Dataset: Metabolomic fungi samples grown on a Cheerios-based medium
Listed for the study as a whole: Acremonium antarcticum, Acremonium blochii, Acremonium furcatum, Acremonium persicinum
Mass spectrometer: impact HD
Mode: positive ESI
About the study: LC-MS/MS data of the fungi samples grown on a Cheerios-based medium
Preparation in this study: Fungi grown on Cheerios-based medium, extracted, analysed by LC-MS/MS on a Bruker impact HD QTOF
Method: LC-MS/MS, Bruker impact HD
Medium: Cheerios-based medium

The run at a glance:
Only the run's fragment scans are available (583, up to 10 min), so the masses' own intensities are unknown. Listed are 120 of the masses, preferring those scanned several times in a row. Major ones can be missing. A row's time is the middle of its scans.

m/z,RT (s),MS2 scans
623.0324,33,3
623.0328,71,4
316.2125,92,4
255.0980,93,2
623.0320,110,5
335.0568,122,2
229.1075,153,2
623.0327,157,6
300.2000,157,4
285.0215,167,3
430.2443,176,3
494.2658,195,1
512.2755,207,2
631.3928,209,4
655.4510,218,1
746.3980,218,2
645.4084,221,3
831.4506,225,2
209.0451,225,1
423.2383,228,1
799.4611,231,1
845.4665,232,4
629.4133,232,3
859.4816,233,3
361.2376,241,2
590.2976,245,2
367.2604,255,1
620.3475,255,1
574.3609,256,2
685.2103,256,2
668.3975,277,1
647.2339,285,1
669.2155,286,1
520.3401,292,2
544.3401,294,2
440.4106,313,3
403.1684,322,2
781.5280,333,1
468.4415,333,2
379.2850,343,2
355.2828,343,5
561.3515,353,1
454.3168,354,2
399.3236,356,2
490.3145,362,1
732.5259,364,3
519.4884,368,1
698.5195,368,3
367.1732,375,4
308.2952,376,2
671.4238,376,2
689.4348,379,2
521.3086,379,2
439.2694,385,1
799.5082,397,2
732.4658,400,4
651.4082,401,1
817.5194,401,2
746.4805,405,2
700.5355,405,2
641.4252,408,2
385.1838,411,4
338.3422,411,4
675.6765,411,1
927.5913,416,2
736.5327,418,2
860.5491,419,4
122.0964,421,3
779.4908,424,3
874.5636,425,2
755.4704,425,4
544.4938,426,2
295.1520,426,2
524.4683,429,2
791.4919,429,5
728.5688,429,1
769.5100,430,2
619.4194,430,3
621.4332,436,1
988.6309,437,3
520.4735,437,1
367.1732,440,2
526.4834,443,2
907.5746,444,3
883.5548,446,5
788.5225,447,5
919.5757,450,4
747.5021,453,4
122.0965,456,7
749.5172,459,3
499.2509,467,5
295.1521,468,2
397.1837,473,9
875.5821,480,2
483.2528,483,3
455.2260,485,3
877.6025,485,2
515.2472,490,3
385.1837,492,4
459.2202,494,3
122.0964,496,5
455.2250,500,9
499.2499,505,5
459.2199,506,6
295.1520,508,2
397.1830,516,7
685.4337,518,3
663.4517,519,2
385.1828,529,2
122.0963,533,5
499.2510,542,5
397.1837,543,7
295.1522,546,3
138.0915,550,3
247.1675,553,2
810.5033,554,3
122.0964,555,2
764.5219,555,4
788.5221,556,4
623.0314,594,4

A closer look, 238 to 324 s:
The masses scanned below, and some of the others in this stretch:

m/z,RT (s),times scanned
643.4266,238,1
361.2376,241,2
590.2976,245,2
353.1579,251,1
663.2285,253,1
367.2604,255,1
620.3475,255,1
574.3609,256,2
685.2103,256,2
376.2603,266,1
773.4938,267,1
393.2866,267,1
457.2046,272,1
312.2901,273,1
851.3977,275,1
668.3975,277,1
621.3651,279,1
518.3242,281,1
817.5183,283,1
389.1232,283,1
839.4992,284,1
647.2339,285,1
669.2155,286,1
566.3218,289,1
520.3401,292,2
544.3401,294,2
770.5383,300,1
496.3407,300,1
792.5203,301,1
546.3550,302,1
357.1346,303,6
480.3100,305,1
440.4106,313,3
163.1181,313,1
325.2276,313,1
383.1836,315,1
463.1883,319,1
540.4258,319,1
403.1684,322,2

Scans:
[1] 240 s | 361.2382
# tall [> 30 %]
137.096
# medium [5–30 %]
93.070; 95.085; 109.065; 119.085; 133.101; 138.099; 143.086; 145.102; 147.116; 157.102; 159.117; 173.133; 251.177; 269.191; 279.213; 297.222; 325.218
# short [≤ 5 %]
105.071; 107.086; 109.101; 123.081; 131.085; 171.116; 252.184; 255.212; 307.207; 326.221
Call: Likely formula C22H32O4 ([M+H]+, ion C22H33O4+).
Peaks:
- 93.070 C7H9+
- 95.085 C7H11+
- 107.086 C8H11+
- 109.065 C7H9O+
- 109.101 C8H13+
- 119.085 C9H11+
- 123.081 C8H11O+
- 131.085 C10H11+
- 133.101 C10H13+
- 137.096 C9H13O+
- 143.086 C11H11+
- 147.116 C11H15+
- 157.102 C12H13+
- 159.117 C12H15+
- 173.133 C13H17+ (loss of C9H16O4)
- 251.177 C19H23+
- 255.212 C19H27+ (loss of C3H6O4)
- 269.191 C19H25O+ (loss of C3H8O3)
- 297.222 C21H29O+ (loss of CH2O2 + H2O)
- 307.207 C22H27O+ (loss of 3 H2O)
Candidates for C22H32O4 [M+H]+, with the chance of each:
- CC1CC2C(C(O)CC3(C)C(C(=O)CO)CCC23)C2(C)CCC(=O)C=C12, p=0.16
- 9alpha-hydroxy-3-oxo-23,24-bisnorchol-4-en-22-oate, CC(C(=O)O)C1CCC2C3CCC4=CC(=O)CCC4(C)C3(O)CCC12C, p=0.11
- 11,17-dihydroxy-6-methylpregn-4-ene-3,20-dione, CC(=O)C1(O)CCC2C3CC(C)C4=CC(=O)CCC4(C)C3C(O)CC21C, p=0.11
- something else, p=0.62

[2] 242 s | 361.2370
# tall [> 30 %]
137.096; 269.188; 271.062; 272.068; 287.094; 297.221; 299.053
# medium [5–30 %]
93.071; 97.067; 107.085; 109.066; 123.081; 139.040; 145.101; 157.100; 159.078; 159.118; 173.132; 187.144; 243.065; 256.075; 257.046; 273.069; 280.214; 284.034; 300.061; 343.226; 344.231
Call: Best ion formula, uncertain: C22H33O4+. Much of the strong signal is not assigned to this ion.

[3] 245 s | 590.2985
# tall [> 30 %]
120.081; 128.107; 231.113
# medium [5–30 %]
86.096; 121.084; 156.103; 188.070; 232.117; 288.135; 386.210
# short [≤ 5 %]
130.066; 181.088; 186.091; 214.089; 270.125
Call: Fragments with one fitting formula: 156.103 C8H14NO2+, 120.081 C8H10N+, 86.096 C5H12N+.

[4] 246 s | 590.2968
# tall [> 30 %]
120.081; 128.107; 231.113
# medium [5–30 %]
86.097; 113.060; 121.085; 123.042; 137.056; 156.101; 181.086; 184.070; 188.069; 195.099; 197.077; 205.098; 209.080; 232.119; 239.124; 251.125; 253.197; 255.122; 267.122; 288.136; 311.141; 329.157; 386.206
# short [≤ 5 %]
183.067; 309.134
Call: Fragments with one fitting formula: 120.081 C8H10N+, 113.060 C6H9O2+, 86.097 C5H12N+.

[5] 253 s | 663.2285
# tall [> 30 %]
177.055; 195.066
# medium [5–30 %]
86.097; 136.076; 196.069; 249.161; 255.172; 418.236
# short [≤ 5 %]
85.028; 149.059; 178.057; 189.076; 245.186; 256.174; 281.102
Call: Best ion formula, uncertain: C32H39O15+.
Peaks:
- 85.028 C4H5O2+
- 149.059 C9H9O2+
- 177.055 C10H9O3+
- 195.066 C10H11O4+
- 281.102 C14H17O6+

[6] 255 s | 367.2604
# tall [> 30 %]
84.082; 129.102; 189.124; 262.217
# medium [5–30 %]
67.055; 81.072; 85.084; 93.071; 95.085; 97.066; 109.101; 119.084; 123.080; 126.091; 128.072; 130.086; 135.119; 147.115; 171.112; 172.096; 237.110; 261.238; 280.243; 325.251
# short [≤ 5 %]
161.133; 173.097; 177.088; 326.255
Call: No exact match. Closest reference: FA 12:2 amide of lysine ([M+H]+ 325.2486), shifted by +42.0106 (+C2H2O). So [M+H]+ of C20H34N2O4. The scaffold is a hypothesis.
Peaks:
- 67.055 C5H7+
- 84.082 C5H10N+
- 93.071 C7H9+
- 95.085 C7H11+
- 97.066 C6H9O+
- 109.101 C8H13+
- 123.080 C8H11O+
- 126.091 C7H12NO+
- 129.102 C6H13N2O+
- 130.086 C6H12NO2+
- 161.133 C12H17+
- 171.112 C8H15N2O2+ (loss of C12H20O2)
- 172.096 C8H14NO3+ (loss of C12H21NO)
- 173.097 C12H13O+
- 189.124 C8H17N2O3+ (loss of C12H18O)
- 262.217 C17H28NO+ (loss of C3H7NO3)

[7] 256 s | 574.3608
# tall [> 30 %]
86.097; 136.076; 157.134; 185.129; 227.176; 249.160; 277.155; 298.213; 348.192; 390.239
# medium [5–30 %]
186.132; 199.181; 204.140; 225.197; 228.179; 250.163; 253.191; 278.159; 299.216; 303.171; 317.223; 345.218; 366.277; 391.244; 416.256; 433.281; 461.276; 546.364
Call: Likely formula C30H47N5O6 ([M+H]+, ion C30H48N5O6+). Likely class: Carboxylic acids and derivatives.
Peaks:
- 86.097 C5H12N+
- 136.076 C8H10NO+
- 157.134 C8H17N2O+
- 185.129 C9H17N2O2+
- 199.181 C11H23N2O+
- 225.197 C13H25N2O+
- 227.176 C12H23N2O2+
- 249.160 C14H21N2O2+
- 253.191 C14H25N2O2+
- 277.155 C15H21N2O3+
- 298.213 C15H28N3O3+
- 303.171 C17H23N2O3+
- 317.223 C19H29N2O2+
- 345.218 C20H29N2O3+
- 348.192 C18H26N3O4+
- 390.239 C21H32N3O4+ (loss of C9H16N2O2)
- 546.364 C29H48N5O5+ (loss of CO)

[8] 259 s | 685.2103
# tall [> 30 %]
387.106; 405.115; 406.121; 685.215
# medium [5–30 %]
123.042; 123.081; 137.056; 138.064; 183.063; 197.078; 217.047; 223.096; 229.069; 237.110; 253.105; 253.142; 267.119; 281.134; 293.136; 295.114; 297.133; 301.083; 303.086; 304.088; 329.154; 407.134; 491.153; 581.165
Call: Candidate ion formulas, none certain: C32H38NaO15+, score 0.18.

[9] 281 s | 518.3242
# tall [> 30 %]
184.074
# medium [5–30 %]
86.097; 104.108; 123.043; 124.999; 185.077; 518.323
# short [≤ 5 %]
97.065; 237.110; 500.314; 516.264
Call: Fragments are those of a lysophosphatidylcholine. Mass fits LPC 18:3, C26H48NO7P, as [M+H]+.
Peaks:
- 86.097 C5H12N+
- 104.108 C5H14NO+
- 124.999 C2H6O4P+
- 518.323 C26H49NO7P+ precursor

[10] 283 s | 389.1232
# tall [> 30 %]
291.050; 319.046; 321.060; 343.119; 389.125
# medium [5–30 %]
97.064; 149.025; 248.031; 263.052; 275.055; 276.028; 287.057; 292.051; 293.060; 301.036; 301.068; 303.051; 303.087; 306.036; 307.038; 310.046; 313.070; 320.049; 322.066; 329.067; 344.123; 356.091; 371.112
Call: The ion is C20H21O8+.
Peaks:
- 97.064 C6H9O+
- 275.055 C14H11O6+ (loss of C6H10O2)
- 291.050 C14H11O7+ (loss of C6H10O)
- 301.036 C15H9O7+ (loss of C5H12O)
- 301.068 C16H13O6+ (loss of C4H8O2)
- 303.051 C15H11O7+ (loss of C5H10O)
- 303.087 C16H15O6+ (loss of C4H6O2)
- 313.070 C17H13O6+ (loss of C3H8O2)
- 319.046 C15H11O8+ (loss of C5H10)
- 321.060 C15H13O8+ (loss of C5H8)
- 329.067 C17H13O7+ (loss of C3H8O)
- 343.119 C19H19O6+ (loss of CH2O2)
- 371.112 C20H19O7+ (loss of H2O)
- 389.125 C20H21O8+ precursor

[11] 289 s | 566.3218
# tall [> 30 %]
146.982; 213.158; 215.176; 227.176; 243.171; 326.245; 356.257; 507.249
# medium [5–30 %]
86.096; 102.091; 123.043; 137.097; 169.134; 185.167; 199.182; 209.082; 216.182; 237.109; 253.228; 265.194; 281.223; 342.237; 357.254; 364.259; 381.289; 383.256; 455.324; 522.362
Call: Tentatively the lipid LPC 20:4 (C28H50NO7P, [M+Na]+). Another ion of the same compound would help confirm this.
Peaks:
- 86.096 C5H12N+
- 102.091 C5H12NO+
- 137.097 C9H13O+
- 146.982 C2H5NaO4P+
- 237.109 C11H18NaO4+
- 243.171 C15H24NaO+
- 507.249 C25H41NaO7P+ (loss of C3H9N)

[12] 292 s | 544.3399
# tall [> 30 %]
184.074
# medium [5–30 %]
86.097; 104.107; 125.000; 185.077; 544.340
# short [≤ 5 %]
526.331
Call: Appears at about the same time as scan 11, and the two masses fit one molecule, C28H50NO7P, as [M+Na]+ there and [M+H]+ here. Lipid: LPC 20:4 (C28H50NO7P, [M+H]+). The chain is known only by its carbons and double bonds.
Peaks:
- 86.097 C5H12N+
- 104.107 C5H14NO+
- 125.000 C2H6O4P+
- 544.340 C28H51NO7P+ precursor

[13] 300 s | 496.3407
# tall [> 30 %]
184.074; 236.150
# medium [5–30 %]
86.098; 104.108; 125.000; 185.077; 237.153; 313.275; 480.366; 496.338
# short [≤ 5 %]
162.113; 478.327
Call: The ion is C24H51NO7P+. Likely class: Glycerophospholipids.
Peaks:
- 125.000 C2H6O4P+
- 313.275 C19H37O3+ (loss of C5H14NO4P)
- 496.338 C24H51NO7P+ precursor

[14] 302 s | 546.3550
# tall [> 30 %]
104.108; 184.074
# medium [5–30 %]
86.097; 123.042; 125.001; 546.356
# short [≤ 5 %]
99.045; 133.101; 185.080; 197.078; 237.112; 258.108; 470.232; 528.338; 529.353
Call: Level 3: LPC 20:3 | C28H52NO7P | [M+H]+.
Peaks:
- 86.097 C5H12N+
- 99.045 C5H7O2+
- 104.108 C5H14NO+
- 546.356 C28H53NO7P+ precursor

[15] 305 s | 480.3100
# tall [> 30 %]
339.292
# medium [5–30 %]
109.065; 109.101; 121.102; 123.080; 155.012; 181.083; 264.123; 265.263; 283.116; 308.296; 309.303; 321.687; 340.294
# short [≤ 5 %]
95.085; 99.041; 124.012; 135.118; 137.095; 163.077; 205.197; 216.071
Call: [M+H]+ of LPE 18:1, C23H46NO7P (rule-based lipid annotation).
Peaks:
- 95.085 C7H11+
- 109.065 C7H9O+
- 109.101 C8H13+
- 121.102 C9H13+
- 123.080 C8H11O+
- 264.123 C14H18NO4+
- 308.296 C20H38NO+ (loss of C3H9O6P)

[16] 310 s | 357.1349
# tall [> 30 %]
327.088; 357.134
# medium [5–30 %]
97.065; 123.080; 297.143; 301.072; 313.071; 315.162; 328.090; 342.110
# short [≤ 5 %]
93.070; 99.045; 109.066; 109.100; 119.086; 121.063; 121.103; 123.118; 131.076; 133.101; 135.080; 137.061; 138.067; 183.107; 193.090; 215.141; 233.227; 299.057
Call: Likely formula C20H20O6 ([M+H]+, ion C20H21O6+).
Peaks:
- 93.070 C7H9+
- 97.065 C6H9O+
- 109.066 C7H9O+
- 109.100 C8H13+
- 119.086 C9H11+
- 123.080 C8H11O+
- 133.101 C10H13+
- 135.080 C9H11O+
- 301.072 C16H13O6+ (loss of C4H8)
- 313.071 C17H13O6+ (loss of C3H8)
- 327.088 C18H15O6+ (loss of C2H6)
- 357.134 C20H21O6+ precursor

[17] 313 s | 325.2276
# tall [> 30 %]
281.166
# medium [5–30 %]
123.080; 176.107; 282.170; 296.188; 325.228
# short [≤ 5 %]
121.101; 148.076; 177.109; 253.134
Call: The ion is C21H29N2O+. Likely class: Benzene and substituted derivatives.
Peaks:
- 123.080 C8H11O+
- 176.107 C11H14NO+ (loss of C10H15N)
- 253.134 C16H17N2O+ (loss of C5H12)
- 281.166 C18H21N2O+ (loss of C3H8)
- 325.228 C21H29N2O+ precursor

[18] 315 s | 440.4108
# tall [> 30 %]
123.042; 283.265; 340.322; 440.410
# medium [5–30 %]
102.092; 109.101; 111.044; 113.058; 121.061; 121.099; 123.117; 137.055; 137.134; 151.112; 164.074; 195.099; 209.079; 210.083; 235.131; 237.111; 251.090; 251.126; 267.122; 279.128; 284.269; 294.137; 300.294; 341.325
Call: Best ion formula, uncertain: C27H54NO3+. This scan alone may not settle the call.

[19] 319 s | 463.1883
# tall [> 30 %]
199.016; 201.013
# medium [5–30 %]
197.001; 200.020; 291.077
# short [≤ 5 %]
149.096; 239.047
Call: Likely formula C25H31ClO6 ([M+H]+, ion C25H32ClO6+). Likely class: Organooxygen compounds.
Peaks:
- 149.096 C10H13O+
- 197.001 C9H6ClO3+
- 291.077 C16H16ClO3+ (loss of C9H16O3)
Candidates for C25H31ClO6 [M+H]+, with the chance of each:
- Ilicicolin F, CC(=O)OC1CC(=O)C(C)C(C)(C=CC(C)=CCc2c(O)c(Cl)c(C)c(C=O)c2O)C1C, p=0.39
- CC(=O)Oc1c(Cl)c(C)c(C=O)c(O)c1CC=C(C)CCC=C(C)C1CC(=O)C(C)(C)O1, p=0.06
- something else, p=0.55

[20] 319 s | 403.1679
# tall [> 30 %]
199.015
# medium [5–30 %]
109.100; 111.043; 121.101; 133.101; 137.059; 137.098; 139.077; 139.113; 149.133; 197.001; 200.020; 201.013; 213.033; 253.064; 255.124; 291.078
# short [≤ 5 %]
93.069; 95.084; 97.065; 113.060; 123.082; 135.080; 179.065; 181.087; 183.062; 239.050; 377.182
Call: Tentatively CC(C=CC1(C)C(C)=CCC(=O)C1C)=CCc1c(O)c(Cl)c(C)c(C=O)c1O or a related isomer (C23H27ClO4, [M+H]+).
Peaks:
- 93.069 C7H9+
- 95.084 C7H11+
- 97.065 C6H9O+
- 109.100 C8H13+
- 111.043 C6H7O2+
- 121.101 C9H13+
- 133.101 C10H13+
- 135.080 C9H11O+
- 149.133 C11H17+
- 197.001 C9H6ClO3+
- 199.015 C9H8ClO3+
- 253.064 C13H14ClO3+ (loss of C10H14O)
- 291.078 C16H16ClO3+ (loss of C7H12O)
Candidates, with the chance of each:
- CC(C=CC1(C)C(C)=CCC(=O)C1C)=CCc1c(O)c(Cl)c(C)c(C=O)c1O as [M+H]+, p=0.22
- CC(C=CC(=O)C(C)(C)O)=CCCC(C)=CCc1c(O)c(Cl)c(C)c(C=O)c1O as [M+H-H2O]+, p=0.06
- Ascofuranone, CC(=CCc1c(O)c(Cl)c(C)c(C=O)c1O)CCC=C(C)C1CC(=O)C(C)(C)O1 as [M+H-H2O]+, p=0.05
- something else, p=0.67

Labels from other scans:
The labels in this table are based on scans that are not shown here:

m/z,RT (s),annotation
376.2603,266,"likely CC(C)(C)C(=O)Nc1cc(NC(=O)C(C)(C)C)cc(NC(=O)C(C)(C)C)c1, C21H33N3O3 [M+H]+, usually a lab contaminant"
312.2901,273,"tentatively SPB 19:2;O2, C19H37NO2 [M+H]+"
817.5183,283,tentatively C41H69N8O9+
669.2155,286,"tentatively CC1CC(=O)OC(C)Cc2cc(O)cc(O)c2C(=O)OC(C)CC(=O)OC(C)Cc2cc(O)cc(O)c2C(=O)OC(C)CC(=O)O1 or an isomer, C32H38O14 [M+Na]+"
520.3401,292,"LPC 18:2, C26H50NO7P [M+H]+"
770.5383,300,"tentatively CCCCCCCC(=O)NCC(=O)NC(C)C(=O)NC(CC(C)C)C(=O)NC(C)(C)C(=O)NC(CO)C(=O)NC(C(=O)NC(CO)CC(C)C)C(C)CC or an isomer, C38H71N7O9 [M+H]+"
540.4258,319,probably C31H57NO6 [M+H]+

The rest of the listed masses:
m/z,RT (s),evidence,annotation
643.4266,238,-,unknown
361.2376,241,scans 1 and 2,probably C22H32O4 [M+H]+
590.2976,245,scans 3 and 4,unknown
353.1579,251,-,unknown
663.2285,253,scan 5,tentatively C32H39O15+
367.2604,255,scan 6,probably C20H34N2O4 [M+H]+
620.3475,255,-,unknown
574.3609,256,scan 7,probably C30H47N5O6 [M+H]+
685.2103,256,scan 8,unknown
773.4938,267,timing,"probably [2M+Na]+ of the molecule that gives 376.2603 (C21H33N3O3), usually a lab contaminant"
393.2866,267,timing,"probably [M+NH4]+ of the molecule that gives 376.2603 (C21H33N3O3), usually a lab contaminant"
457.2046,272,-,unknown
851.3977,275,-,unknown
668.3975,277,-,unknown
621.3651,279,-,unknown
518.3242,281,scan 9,"LPC 18:3, C26H48NO7P [M+H]+"
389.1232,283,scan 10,C20H21O8+
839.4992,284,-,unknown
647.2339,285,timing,probably [M+H]+ of the molecule that gives 669.2155 (C32H38O14)
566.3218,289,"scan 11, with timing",probably [M+Na]+ of the molecule that gives 544.3401 (LPC 20:4)
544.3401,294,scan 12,"LPC 20:4, C28H50NO7P [M+H]+"
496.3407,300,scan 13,C24H51NO7P+
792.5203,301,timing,probably [M+Na]+ of the molecule that gives 770.5383 (C38H71N7O9)
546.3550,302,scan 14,"LPC 20:3, C28H52NO7P [M+H]+"
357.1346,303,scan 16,probably C20H20O6 [M+H]+
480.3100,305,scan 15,"LPE 18:1, C23H46NO7P [M+H]+"
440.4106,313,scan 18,tentatively C27H54NO3+
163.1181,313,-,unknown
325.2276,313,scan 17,C21H29N2O+
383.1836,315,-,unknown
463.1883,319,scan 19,probably C25H31ClO6 [M+H]+
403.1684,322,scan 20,"tentatively CC(C=CC1(C)C(C)=CCC(=O)C1C)=CCc1c(O)c(Cl)c(C)c(C=O)c1O or an isomer, C23H27ClO4 [M+H]+"

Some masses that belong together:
- At 266 s, 3 masses probably come from one molecule, likely CC(C)(C)C(=O)Nc1cc(NC(=O)C(C)(C)C)cc(NC(=O)C(C)(C)C)c1 (C21H33N3O3), usually a lab contaminant: 376.2603 [M+H]+, 393.2866 [M+NH4]+ and 773.4938 [2M+Na]+.
- At 286 s, 2 masses probably come from one molecule, tentatively CC1CC(=O)OC(C)Cc2cc(O)cc(O)c2C(=O)OC(C)CC(=O)OC(C)Cc2cc(O)cc(O)c2C(=O)OC(C)CC(=O)O1 or an isomer (C32H38O14): 669.2155 [M+Na]+ and 647.2339 [M+H]+.
- At 294 s, 2 masses probably come from one molecule, LPC 20:4 (C28H50NO7P): 544.3401 [M+H]+ and 566.3218 [M+Na]+.
- At 300 s, 2 masses probably come from one molecule, tentatively CCCCCCCC(=O)NCC(=O)NC(C)C(=O)NC(CC(C)C)C(=O)NC(C)(C)C(=O)NC(CO)C(=O)NC(C(=O)NC(CO)CC(C)C)C(C)CC or an isomer (C38H71N7O9): 770.5383 [M+H]+ and 792.5203 [M+Na]+.